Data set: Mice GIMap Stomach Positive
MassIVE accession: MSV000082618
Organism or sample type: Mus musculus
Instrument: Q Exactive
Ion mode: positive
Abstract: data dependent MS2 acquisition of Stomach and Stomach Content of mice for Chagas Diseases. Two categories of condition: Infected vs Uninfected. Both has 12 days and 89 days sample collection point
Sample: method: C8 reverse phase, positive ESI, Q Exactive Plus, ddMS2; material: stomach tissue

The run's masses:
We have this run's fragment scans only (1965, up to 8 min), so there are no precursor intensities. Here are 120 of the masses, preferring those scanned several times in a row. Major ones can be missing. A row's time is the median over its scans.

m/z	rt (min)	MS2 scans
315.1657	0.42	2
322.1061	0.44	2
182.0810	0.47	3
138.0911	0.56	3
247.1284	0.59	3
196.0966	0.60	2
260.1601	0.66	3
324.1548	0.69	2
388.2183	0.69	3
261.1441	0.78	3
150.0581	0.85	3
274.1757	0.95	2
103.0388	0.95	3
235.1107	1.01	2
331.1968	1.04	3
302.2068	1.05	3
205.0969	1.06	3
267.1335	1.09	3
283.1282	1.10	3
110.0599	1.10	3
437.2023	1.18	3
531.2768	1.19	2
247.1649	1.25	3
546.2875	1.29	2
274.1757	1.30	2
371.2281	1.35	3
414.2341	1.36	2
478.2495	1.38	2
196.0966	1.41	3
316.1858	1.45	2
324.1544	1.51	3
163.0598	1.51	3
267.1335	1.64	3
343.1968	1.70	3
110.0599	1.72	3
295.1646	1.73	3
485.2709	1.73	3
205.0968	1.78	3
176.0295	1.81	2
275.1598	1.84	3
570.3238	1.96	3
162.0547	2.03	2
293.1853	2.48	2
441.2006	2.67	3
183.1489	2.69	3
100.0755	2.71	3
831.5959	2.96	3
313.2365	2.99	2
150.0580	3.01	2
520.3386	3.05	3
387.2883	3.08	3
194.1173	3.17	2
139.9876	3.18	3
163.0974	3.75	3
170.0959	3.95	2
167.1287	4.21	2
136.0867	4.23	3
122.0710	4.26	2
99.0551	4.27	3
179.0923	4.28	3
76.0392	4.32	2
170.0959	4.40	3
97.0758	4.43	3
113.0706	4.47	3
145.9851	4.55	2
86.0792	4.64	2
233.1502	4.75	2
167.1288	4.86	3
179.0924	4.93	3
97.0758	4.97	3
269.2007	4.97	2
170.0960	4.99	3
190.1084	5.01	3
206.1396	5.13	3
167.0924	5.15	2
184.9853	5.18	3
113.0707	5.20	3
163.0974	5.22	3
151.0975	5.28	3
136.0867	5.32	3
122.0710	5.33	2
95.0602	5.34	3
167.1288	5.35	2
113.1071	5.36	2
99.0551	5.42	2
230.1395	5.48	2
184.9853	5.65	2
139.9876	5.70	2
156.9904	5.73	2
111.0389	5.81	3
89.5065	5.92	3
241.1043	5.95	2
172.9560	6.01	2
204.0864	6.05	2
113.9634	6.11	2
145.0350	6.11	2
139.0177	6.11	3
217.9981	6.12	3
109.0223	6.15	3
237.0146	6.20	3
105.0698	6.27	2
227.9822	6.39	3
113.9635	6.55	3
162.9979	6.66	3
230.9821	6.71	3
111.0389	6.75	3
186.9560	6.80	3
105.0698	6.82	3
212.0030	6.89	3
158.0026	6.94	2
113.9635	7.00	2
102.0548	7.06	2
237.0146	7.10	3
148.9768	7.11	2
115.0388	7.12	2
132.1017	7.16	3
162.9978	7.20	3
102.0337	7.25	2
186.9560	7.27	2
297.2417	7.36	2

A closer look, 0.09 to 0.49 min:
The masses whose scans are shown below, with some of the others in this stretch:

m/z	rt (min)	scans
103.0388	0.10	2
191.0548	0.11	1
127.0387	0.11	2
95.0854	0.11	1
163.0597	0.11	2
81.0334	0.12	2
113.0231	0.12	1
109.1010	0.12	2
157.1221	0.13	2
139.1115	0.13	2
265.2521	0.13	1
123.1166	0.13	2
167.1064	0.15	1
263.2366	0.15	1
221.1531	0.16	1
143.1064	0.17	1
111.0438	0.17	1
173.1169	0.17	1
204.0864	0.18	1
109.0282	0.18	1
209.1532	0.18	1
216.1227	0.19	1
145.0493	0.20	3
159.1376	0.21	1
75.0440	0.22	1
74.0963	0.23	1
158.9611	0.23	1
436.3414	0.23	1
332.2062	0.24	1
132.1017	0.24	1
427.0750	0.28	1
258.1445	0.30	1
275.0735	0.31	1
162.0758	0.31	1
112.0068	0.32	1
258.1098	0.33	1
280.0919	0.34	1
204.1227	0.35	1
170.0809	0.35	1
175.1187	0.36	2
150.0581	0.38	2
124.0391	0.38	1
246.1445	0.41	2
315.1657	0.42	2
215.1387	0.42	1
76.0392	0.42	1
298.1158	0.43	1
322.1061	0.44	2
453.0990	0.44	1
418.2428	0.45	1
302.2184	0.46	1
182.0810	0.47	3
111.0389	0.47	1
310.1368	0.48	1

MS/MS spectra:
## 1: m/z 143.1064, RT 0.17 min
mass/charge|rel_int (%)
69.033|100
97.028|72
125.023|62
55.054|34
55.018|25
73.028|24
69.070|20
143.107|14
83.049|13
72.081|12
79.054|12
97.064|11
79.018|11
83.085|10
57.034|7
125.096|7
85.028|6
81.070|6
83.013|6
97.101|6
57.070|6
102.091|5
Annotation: Ion C8H15O2+, likely [M+H]+ of C8H14O2; structure open. Confidence 0.83.
Annotated peaks:
143.107 C8H15O2+ (precursor)
125.096 C8H13O+ loss of H2O
97.101 C7H13+ loss of CH2O2
97.064 C6H9O+ loss of C2H6O
85.028 C4H5O2+ loss of C4H10
83.085 C6H11+ loss of C2H4O2
83.049 C5H7O+ loss of C3H8O
81.070 C6H9+ loss of C2H6O2
79.054 C6H7+
73.028 C3H5O2+ loss of C5H10
69.070 C5H9+ loss of C3H6O2
69.033 C4H5O+ loss of C4H10O
57.070 C4H9+ loss of C4H6O2
57.034 C3H5O+ loss of C5H10O
55.054 C4H7+ loss of C4H8O2
55.018 C3H3O+ loss of C5H12O

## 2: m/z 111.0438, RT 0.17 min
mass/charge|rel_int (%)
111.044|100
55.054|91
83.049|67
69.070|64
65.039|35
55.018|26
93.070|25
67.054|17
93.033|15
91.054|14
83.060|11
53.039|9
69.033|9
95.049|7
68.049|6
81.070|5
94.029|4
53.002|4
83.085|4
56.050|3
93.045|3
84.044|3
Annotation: Ion C6H7O2+, likely [M+H]+ of C6H6O2; structure open. A better scan would help confirm this. Confidence 0.79.
Ranked candidates:
Hydroquinone, Oc1ccc(O)cc1 as [M+H]+: 0.26
6-hydroxyhex-4-ynoic acid, O=C(O)CCC#CCO as [M+H-H2O]+: 0.03
something else: 0.71
Annotated peaks:
111.044 C6H7O2+ (precursor)
93.033 C6H5O+ loss of H2O
83.049 C5H7O+ loss of CO
69.033 C4H5O+ loss of C2H2O
67.054 C5H7+ loss of CO2
65.039 C5H5+ loss of CH2O2
55.054 C4H7+ loss of C2O2
55.018 C3H3O+ loss of C3H4O
53.039 C4H5+ loss of C2H2O2
53.002 C3HO+ loss of C3H6O

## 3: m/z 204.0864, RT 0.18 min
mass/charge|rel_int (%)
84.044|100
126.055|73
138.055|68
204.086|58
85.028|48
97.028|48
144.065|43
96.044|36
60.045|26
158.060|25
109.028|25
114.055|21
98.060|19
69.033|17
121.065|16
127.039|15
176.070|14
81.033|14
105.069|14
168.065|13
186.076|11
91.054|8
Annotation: Tentatively N-acetylglucosamine, CC(=O)NC1C(O)OC(CO)C(O)C1O (C8H15NO6, [M+H-H2O]+). Confidence 0.56.
Ranked candidates:
N-acetylglucosamine, CC(=O)NC1C(O)OC(CO)C(O)C1O as [M+H-H2O]+: 0.56
N-Acetyl-glucopyranosylamine, CC(=O)NC1OC(CO)C(O)C(O)C1O as [M+H-H2O]+: 0.09
CC1=NC2C(O1)OC(CO)C(O)C2O as [M+H]+: 0.03
something else: 0.32
Annotated peaks:
204.086 C8H14NO5+ (precursor)
186.076 C8H12NO4+ loss of H2O
168.065 C8H10NO3+ loss of 2 H2O
144.065 C6H10NO3+ loss of C2H4O2
138.055 C7H8NO2+
127.039 C6H7O3+ loss of C2H7NO2
126.055 C6H8NO2+ loss of C2H6O3
114.055 C5H8NO2+ loss of C3H6O3
109.028 C6H5O2+
98.060 C5H8NO+ loss of C3H6O4
97.028 C5H5O2+ loss of C3H9NO3
96.044 C5H6NO+ loss of C3H8O4
91.054 C7H7+
85.028 C4H5O2+ loss of C4H9NO3
84.044 C4H6NO+ loss of C4H8O4
81.033 C5H5O+ loss of C3H9NO4
69.033 C4H5O+ loss of C4H9NO4
60.045 C2H6NO+ loss of C6H8O4

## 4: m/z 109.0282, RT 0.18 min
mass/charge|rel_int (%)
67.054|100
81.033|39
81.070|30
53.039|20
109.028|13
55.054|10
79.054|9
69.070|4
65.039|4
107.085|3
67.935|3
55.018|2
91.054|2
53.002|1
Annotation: Ion formula probably C6H5O2+. Some main peaks are unassigned, so the spectrum may be mixed.

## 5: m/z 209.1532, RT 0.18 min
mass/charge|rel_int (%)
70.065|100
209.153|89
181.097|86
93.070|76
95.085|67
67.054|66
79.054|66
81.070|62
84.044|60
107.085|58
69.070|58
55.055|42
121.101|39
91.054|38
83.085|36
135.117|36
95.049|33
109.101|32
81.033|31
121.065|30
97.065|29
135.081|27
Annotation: Small ions: 135.117 C10H15+, 135.081 C9H11O+, 121.101 C9H13+, 121.065 C8H9O+, 109.101 C8H13+, 107.085 C8H11+, 97.065 C6H9O+, 95.085 C7H11+, 95.049 C6H7O+, 93.070 C7H9+, 91.054 C7H7+, 83.085 C6H11+, 81.070 C6H9+, 81.033 C5H5O+, 79.054 C6H7+, 69.070 C5H9+, 67.054 C5H7+, 55.055 C4H7+. Possible markers: 91.054 (benzyl or tropylium).

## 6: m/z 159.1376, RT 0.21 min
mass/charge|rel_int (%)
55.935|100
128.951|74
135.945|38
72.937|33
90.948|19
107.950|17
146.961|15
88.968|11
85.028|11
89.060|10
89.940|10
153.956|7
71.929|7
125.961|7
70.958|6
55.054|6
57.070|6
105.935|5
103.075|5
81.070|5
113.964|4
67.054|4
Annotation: Ion C9H19O2+, likely [M+H]+ of C9H18O2; structure open. Some main peaks are unassigned, so the spectrum may be mixed.

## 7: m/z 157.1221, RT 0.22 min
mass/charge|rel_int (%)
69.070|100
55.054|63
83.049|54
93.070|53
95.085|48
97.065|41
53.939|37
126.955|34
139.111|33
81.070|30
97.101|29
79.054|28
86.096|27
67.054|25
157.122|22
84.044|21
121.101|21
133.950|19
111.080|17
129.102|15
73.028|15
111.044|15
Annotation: Losses from the precursor: H2O to 139.111, 2 H2O to 121.101, C2H6O to 111.080, C2H4O2 to 97.101. Small ions: 139.111 C9H15O+, 129.102 C6H13N2O+, 111.080 C7H11O+, 97.101 C7H13+, 97.065 C6H9O+, 95.085 C7H11+, 86.096 C5H12N+, 84.044 C4H6NO+, 83.049 C5H7O+, 81.070 C6H9+, 73.028 C3H5O2+, 69.070 C5H9+, 67.054 C5H7+, 55.054 C4H7+. Possible markers: 86.096 (leucine or isoleucine immonium), 84.044 (glutamate or glutamine fragment).

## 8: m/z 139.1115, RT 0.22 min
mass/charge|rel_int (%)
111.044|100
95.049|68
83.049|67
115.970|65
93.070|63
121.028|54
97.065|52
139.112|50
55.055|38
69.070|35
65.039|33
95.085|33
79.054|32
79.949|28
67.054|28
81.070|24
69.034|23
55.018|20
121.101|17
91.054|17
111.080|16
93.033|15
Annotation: Ion formula C9H15O+; adduct and structure open. Confidence 1.00.
Annotated peaks:
139.112 C9H15O+ (precursor)
121.101 C9H13+ loss of H2O
111.080 C7H11O+ loss of C2H4
97.065 C6H9O+ loss of C3H6
95.085 C7H11+ loss of C2H4O
95.049 C6H7O+ loss of C3H8
93.070 C7H9+ loss of C2H6O
91.054 C7H7+
83.049 C5H7O+ loss of C4H8
81.070 C6H9+ loss of C3H6O
79.054 C6H7+ loss of C3H8O
69.070 C5H9+ loss of C4H6O
69.034 C4H5O+ loss of C5H10
67.054 C5H7+ loss of C4H8O
65.039 C5H5+ loss of C4H10O
55.055 C4H7+ loss of C5H8O
55.018 C3H3O+ loss of C6H12

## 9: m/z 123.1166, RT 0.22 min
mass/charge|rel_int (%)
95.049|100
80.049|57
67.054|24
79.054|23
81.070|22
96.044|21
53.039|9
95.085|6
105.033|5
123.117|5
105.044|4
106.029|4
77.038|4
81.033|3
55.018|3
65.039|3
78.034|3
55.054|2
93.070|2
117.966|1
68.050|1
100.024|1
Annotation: Ion formula C9H15+; adduct and structure open.

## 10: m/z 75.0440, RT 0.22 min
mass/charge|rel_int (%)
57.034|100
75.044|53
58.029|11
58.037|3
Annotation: Ion C3H7O2+, likely [M+H]+ of C3H6O2; structure open. Confidence 0.98.
Ranked candidates:
propionate, CCC(=O)O as [M+H]+: 0.21
Reuterin, O=CCCO as [M+H]+: 0.13
Hydroxyacetone, CC(=O)CO as [M+H]+: 0.11
Glycerol, OCC(O)CO as [M+H-H2O]+: 0.05
something else: 0.50
Annotated peaks:
75.044 C3H7O2+ (precursor)
57.034 C3H5O+ loss of H2O

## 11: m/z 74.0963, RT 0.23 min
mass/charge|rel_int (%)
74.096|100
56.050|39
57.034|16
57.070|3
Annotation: Ion formula probably C4H12N+.

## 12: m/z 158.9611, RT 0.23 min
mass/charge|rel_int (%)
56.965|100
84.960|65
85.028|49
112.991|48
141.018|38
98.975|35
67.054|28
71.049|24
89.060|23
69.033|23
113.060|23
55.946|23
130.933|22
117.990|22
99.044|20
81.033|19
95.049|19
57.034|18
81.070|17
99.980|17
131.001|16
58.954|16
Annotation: Reads as iron adduct ion (FeC3H5NO3+). A better scan would help confirm this. Confidence 0.95.

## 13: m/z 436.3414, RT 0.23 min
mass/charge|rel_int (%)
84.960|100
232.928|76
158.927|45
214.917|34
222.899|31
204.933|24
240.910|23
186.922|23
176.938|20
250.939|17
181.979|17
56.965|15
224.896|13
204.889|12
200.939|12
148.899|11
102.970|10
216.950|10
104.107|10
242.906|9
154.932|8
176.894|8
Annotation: Ion formula probably C26H46NO4+. A better scan would help confirm this. Some main peaks are unassigned, so the spectrum may be mixed.

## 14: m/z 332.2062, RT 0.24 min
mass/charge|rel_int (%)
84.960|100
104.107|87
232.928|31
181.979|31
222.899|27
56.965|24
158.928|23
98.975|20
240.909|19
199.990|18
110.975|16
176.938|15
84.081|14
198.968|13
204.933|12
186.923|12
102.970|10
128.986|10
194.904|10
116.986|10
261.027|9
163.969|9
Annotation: Small ions: 104.107 C5H14NO+, 84.081 C5H10N+. Possible markers: 104.107 (choline).

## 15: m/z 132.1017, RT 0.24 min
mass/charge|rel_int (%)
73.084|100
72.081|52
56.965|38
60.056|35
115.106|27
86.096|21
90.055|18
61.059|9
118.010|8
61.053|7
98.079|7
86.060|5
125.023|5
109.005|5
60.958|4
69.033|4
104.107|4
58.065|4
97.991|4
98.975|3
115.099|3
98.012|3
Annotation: Ion formula C6H14NO2+; adduct and structure open. May be an in-source fragment. Some main peaks are unassigned, so the spectrum may be mixed.

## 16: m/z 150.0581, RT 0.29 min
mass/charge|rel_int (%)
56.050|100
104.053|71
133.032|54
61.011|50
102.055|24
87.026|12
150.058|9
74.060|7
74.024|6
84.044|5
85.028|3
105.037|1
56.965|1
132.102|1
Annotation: Methionine, C5H11NO2S, [M+H]+, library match (level 2). SMILES CSCCC(N)C(=O)O.
Annotated peaks:
150.058 C5H12NO2S+ (precursor)
133.032 C5H9O2S+ loss of NH3
105.037 C4H9OS+ loss of CH3NO
104.053 C4H10NS+ loss of CH2O2
102.055 C4H8NO2+ loss of CH4S
87.026 C4H7S+ loss of CH5NO2
85.028 C4H5O2+
84.044 C4H6NO+
74.060 C3H8NO+ loss of C2H4OS
74.024 C2H4NO2+ loss of C3H8S
61.011 C2H5S+ loss of C3H7NO2
56.050 C3H6N+ loss of C2H6O2S

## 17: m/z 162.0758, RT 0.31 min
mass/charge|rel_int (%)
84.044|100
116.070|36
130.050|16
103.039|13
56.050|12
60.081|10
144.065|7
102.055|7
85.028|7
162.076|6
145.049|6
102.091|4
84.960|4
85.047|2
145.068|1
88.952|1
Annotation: Neutral formula C6H11NO4 ([M+H]+); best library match Glutamic acid gamma methyl ester, SMILES C(=O)(CCC(N)C(=O)O)OC.
Annotated peaks:
162.076 C6H12NO4+ (precursor)
145.049 C6H9O4+ loss of NH3
144.065 C6H10NO3+ loss of H2O
130.050 C5H8NO3+ loss of CH4O
116.070 C5H10NO2+ loss of CH2O2
103.039 C4H7O3+ loss of C2H5NO
102.055 C4H8NO2+ (*CCC(N)C(=O)O)
85.028 C4H5O2+ loss of C2H7NO2
84.044 C4H6NO+ loss of C2H6O3
56.050 C3H6N+ loss of C3H6O4

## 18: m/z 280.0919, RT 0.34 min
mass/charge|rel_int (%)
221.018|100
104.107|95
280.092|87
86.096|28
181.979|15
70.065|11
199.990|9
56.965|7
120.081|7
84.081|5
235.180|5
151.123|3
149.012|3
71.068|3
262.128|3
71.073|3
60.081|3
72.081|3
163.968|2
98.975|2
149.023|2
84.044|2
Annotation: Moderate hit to Glycero-3-phosphocholine, C[N+](C)(C)CCOP(=O)([O-])OCC(O)CO; C8H20NO6P as [M+Na]+. The formula is firmer than the structure.
Annotated peaks:
280.092 C8H20NNaO6P+ (precursor)
221.018 C5H11NaO6P+ loss of C3H9N
104.107 C5H14NO+ loss of C3H6NaO5P
86.096 C5H12N+ loss of C3H8NaO6P
60.081 C3H10N+

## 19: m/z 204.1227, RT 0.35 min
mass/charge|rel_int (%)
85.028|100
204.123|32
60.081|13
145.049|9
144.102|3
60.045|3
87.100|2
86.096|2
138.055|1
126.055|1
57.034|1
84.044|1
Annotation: Ion formula C9H18NO4+; adduct and structure open. Confidence 1.00.
Annotated peaks:
204.123 C9H18NO4+ (precursor)
145.049 C6H9O4+ loss of C3H9N
85.028 C4H5O2+ loss of C5H13NO2
60.081 C3H10N+ loss of C6H8O4

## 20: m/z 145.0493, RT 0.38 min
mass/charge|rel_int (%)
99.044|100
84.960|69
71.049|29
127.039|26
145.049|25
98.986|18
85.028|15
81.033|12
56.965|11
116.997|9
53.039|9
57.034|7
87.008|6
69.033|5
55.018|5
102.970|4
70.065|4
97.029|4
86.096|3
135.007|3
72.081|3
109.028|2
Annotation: Ion formula C6H9O4+; adduct and structure open. Confidence 1.00.
Annotated peaks:
145.049 C6H9O4+ (precursor)
127.039 C6H7O3+ loss of H2O
99.044 C5H7O2+ loss of CH2O2
87.008 C3H3O3+ loss of C3H6O
85.028 C4H5O2+ loss of C2H4O2
81.033 C5H5O+ loss of CH2O2 + H2O
71.049 C4H7O+ loss of C2H2O3
69.033 C4H5O+ loss of C2H4O3
57.034 C3H5O+ loss of C3H4O3
55.018 C3H3O+ loss of C3H6O3
53.039 C4H5+ loss of C2H4O4

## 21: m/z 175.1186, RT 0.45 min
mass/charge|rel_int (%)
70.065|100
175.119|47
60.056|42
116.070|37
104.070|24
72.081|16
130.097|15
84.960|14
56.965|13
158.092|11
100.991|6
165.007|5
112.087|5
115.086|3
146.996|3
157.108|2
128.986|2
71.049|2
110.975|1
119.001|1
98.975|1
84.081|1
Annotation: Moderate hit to Arginine, N=C(N)NCCCC(N)C(=O)O; C6H14N4O2 as [M+H]+. The formula is firmer than the structure.
Annotated peaks:
175.119 C6H15N4O2+ (precursor)
158.092 C6H12N3O2+ loss of NH3
130.097 C5H12N3O+ loss of CH3NO
116.070 C5H10NO2+ loss of CH5N3
112.087 C5H10N3+ loss of CH5NO2
72.081 C4H10N+ loss of C2H5N3O2
71.049 C4H7O+ loss of C2H8N4O
70.065 C4H8N+ loss of C2H7N3O2

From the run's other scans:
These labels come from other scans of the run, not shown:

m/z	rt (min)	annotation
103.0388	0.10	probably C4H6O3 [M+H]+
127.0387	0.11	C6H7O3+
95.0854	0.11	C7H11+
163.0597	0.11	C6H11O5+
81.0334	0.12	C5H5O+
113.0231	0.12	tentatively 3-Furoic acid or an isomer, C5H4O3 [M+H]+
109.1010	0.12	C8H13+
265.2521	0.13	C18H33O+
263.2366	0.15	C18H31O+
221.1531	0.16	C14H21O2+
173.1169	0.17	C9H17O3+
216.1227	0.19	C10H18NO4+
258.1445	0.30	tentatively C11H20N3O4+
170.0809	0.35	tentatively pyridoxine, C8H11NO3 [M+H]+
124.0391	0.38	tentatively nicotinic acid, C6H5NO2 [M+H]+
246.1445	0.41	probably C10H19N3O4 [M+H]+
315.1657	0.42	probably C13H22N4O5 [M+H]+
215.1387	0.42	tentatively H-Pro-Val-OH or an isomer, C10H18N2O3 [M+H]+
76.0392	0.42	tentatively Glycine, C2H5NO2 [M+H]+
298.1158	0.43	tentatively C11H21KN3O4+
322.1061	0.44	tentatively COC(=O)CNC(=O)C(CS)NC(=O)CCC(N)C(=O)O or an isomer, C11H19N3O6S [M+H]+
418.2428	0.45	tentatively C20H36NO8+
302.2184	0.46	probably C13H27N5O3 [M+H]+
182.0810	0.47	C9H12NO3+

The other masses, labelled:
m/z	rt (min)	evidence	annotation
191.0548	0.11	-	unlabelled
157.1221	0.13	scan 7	unlabelled
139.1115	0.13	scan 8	C9H15O+
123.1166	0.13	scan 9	probably C9H15+
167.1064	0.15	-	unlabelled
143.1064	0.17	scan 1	probably C8H14O2 [M+H]+
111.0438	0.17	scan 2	probably C6H6O2 [M+H]+
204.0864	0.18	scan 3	tentatively N-acetylglucosamine, C8H15NO6 [M+H-H2O]+
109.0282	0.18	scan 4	tentatively C6H5O2+ (the spectrum may be mixed)
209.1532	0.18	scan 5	unlabelled
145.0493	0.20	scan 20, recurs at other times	C6H9O4+ (perhaps background, or a peak's tail)
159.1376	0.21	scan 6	probably C9H18O2 [M+H]+ (the spectrum may be mixed)
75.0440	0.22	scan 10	probably C3H6O2 [M+H]+
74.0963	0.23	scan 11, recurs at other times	tentatively C4H12N+ (perhaps background, or a peak's tail)
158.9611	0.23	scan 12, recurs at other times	probably an iron adduct ion (perhaps background, or a peak's tail)
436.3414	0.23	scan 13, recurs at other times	tentatively C26H46NO4+ (the spectrum may be mixed) (perhaps background, or a peak's tail)
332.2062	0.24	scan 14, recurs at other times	unlabelled (perhaps background, or a peak's tail)
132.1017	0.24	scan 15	probably C6H14NO2+ (the spectrum may be mixed)
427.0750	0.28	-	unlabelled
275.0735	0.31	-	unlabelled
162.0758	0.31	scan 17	putatively Glutamic acid gamma methyl ester, C6H11NO4 [M+H]+
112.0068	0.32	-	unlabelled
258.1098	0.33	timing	probably [M+H]+ of the molecule that gives 280.0919 (tentatively Glycero-3-phosphocholine or an isomer)
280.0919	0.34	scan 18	tentatively Glycero-3-phosphocholine or an isomer, C8H20NO6P [M+Na]+
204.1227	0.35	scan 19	C9H18NO4+
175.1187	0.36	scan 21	tentatively Arginine or an isomer, C6H14N4O2 [M+H]+
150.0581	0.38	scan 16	putatively Methionine, C5H11NO2S [M+H]+
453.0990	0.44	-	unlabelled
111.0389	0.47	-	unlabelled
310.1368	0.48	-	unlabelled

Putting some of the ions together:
- At 0.34 min, 2 masses probably come from one molecule, tentatively Glycero-3-phosphocholine or an isomer (C8H20NO6P): 280.0919 [M+Na]+ and 258.1098 [M+H]+.